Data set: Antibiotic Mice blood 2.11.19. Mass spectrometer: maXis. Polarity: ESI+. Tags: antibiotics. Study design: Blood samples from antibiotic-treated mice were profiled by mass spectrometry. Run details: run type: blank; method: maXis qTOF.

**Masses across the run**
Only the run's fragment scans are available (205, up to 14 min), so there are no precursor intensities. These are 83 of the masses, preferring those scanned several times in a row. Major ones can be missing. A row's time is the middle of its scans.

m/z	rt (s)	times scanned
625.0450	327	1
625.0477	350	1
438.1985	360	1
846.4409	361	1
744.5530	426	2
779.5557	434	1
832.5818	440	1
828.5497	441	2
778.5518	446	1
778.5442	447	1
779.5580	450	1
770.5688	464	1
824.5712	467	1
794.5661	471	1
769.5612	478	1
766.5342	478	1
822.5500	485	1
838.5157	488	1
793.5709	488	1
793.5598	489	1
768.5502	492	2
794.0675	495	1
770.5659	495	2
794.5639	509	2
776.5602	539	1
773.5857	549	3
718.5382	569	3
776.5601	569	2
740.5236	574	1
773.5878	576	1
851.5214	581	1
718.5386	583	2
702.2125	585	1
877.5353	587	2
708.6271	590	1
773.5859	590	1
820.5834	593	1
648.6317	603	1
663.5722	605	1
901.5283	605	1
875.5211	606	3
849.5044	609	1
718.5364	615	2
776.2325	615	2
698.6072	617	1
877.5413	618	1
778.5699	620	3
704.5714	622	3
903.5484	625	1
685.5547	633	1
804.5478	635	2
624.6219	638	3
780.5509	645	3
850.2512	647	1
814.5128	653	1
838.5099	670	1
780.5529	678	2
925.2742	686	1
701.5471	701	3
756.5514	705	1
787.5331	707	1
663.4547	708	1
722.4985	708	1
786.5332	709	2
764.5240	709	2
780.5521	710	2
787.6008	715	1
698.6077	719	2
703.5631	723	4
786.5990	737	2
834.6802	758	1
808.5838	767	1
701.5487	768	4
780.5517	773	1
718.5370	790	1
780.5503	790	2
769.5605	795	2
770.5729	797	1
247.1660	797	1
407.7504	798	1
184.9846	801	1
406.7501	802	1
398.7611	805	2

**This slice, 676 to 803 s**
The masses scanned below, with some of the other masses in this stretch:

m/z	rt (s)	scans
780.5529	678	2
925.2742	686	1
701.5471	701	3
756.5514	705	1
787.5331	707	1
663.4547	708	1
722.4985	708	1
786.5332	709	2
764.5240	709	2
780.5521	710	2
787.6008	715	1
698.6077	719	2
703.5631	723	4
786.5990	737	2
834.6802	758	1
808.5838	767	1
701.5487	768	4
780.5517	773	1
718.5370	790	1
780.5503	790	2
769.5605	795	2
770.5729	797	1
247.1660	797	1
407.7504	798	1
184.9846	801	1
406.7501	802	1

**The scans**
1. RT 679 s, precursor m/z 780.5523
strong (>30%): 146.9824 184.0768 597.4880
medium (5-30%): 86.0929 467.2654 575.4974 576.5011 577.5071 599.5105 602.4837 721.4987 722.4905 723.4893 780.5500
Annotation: A weak lead: PC 34:2, C42H80NO8P, [M+Na]+. Estimated probability 0.54.
Peaks: 146.9824 C2H5NaO4P+ | 723.4893 C39H73NaO8P+ (loss of C3H7N) | 780.5500 precursor

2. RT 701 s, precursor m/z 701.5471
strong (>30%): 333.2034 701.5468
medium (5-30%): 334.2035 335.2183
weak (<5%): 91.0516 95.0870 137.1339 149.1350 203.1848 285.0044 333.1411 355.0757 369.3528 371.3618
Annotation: Ranked ion formulas (unconfirmed): C42H73N2O6+, score 0.10.

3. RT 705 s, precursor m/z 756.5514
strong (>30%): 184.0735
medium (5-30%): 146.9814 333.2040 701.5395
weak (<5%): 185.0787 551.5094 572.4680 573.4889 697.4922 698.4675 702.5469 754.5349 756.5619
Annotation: Ion C42H79NO8P+, likely [M+H]+ of C42H78NO8P; structure open. Estimated probability 0.93. Likely class: Glycerophospholipids.
Peaks: 333.2040 C20H29O4+ | 702.5469 C39H77NO7P+ (loss of C3H2O)

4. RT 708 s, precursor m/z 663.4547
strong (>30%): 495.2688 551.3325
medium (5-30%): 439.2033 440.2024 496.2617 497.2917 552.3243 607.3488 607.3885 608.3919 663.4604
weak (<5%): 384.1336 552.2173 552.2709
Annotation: Likely Tris(2,4-di-tert-butylphenyl)phosphate, CC(C)(C)c1ccc(OP(=O)(Oc2ccc(C(C)(C)C)cc2C(C)(C)C)Oc2ccc(C(C)(C)C)cc2C(C)(C)C)c(C(C)(C)C)c1 (C42H63O4P, [M+H]+).

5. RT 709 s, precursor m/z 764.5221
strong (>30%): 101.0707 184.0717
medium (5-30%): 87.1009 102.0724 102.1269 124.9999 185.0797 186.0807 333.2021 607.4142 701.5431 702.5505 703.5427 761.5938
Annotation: The ion is C43H75NO8P+. Estimated probability 0.91. Likely class: Glycerophospholipids.
Peaks: 102.1269 C6H16N+ | 124.9999 C2H6O4P+ | 185.0797 C9H13O4+

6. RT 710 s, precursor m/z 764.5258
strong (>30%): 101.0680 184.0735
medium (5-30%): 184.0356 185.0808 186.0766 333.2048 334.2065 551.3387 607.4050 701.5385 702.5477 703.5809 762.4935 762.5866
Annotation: Best ion formula, uncertain: C43H75NO8P+. Estimated probability 0.58.
Peaks: 184.0356 C4H11NO5P+ | 185.0808 C9H13O4+ | 333.2048 C20H29O4+

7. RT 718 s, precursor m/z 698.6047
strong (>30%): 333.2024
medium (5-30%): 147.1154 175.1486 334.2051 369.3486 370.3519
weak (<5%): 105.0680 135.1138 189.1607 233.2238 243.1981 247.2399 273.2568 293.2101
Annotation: A weak lead: CE 18:2;O2, C45H76O4, [M+NH4]+. This ion alone may not settle the call. Estimated probability 0.62.
Peaks: 147.1154 C11H15+ | 175.1486 C13H19+ | 273.2568 C20H33+ | 293.2101 C18H29O3+ | 333.2024 C20H29O4+ | 369.3486 C27H45+

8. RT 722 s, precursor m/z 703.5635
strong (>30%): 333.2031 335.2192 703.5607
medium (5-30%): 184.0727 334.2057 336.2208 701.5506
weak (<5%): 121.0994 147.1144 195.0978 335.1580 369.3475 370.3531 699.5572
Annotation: Comes out with scan 7, and together they fit one molecule, C45H76O4, as [M+NH4]+ there and [M+Na]+ here. A weak lead: CE 18:2;O2, C45H76O4, [M+Na]+. Estimated probability 0.51.

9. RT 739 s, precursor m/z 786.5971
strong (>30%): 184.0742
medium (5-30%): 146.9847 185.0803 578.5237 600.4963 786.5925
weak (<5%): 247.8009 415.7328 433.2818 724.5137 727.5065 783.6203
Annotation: The ion is C44H85NO8P+. Estimated probability 1.00. Likely class: Glycerophospholipids.
Peaks: 146.9847 C4H4O4P+ | 578.5237 C33H73NO4P+ | 786.5925 precursor

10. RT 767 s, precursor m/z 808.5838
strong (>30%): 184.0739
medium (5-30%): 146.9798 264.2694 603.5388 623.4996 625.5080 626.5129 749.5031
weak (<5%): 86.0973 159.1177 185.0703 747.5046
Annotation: Best ion formula, uncertain: C44H84NNaO8P+. This ion alone may not settle the call. Estimated probability 0.83.
Peaks: 86.0973 C5H12N+ | 159.1177 C12H15+ | 264.2694 C18H34N+ | 749.5031 C41H75NaO8P+ (loss of C3H9N)

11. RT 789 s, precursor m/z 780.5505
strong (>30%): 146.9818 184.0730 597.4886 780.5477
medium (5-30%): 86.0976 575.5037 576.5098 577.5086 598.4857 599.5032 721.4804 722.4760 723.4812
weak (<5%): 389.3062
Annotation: Best ion formula, uncertain: C42H80NNaO8P+. Estimated probability 0.62. Likely class: Glycerophospholipids.
Peaks: 146.9818 C2H5NaO4P+ | 389.3062 C25H41O3+ | 721.4804 C39H71NaO8P+ (loss of C3H9N) | 722.4760 C38H70NNaO8P+ (loss of C4H10) | 780.5477 precursor

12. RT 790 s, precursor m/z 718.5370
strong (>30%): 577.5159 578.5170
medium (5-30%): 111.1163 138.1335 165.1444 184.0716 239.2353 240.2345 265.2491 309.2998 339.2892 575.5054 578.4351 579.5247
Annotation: The ion is C39H77NO8P+. Estimated probability 0.98. Likely class: Glycerophospholipids.
Peaks: 111.1163 C8H15+ | 239.2353 C16H31O+ | 339.2892 C21H39O3+ | 575.5054 C37H67O4+ | 577.5159 C37H69O4+

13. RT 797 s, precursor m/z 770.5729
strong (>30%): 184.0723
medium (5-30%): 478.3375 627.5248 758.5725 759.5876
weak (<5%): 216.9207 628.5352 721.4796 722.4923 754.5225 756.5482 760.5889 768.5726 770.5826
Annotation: Best ion formula, uncertain: C43H81NO8P+. Estimated probability 0.71.

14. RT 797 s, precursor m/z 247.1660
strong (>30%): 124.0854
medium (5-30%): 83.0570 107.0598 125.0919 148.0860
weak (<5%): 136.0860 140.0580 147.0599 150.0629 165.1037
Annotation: Best ion formula, uncertain: C12H19N6+. Estimated probability 0.74.
Peaks: 107.0598 C6H7N2+ | 124.0854 C6H10N3+ | 148.0860 C8H10N3+ (loss of C4H9N3)

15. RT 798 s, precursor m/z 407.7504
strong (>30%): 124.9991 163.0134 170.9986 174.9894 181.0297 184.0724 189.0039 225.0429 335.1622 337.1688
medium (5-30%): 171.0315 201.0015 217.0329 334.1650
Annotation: Unknown.

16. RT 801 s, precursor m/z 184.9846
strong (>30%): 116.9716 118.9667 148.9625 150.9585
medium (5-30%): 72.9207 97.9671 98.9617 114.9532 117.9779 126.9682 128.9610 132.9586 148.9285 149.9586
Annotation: Reads as inorganic or metal-containing ion. Estimated probability 0.80.

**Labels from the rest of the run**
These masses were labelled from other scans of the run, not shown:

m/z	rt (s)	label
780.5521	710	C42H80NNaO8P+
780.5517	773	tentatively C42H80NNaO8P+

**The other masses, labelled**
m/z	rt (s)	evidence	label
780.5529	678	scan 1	tentatively PC 34:2, C42H80NO8P [M+Na]+
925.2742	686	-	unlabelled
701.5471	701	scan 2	unlabelled
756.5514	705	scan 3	probably C42H78NO8P [M+H]+
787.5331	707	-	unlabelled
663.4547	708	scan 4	likely Tris(2,4-di-tert-butylphenyl)phosphate, C42H63O4P [M+H]+, usually a lab contaminant
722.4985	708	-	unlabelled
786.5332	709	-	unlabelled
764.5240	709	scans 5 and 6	C43H75NO8P+
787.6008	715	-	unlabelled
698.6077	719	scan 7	tentatively CE 18:2;O2, C45H76O4 [M+NH4]+
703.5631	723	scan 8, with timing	probably [M+Na]+ of the molecule that gives 698.6077 (tentatively CE 18:2;O2)
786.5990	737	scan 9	C44H85NO8P+
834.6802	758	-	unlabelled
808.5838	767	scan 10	tentatively C44H84NNaO8P+
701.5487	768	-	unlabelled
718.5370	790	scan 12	C39H77NO8P+
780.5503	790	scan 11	tentatively C42H80NNaO8P+
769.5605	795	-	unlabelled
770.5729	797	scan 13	tentatively C43H81NO8P+
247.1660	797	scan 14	tentatively C12H19N6+
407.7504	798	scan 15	unlabelled
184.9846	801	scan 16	probably an inorganic or metal-containing ion
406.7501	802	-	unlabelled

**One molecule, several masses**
- At 719 s, 2 masses probably come from one molecule, tentatively CE 18:2;O2 (C45H76O4): 698.6077 [M+NH4]+ and 703.5631 [M+Na]+.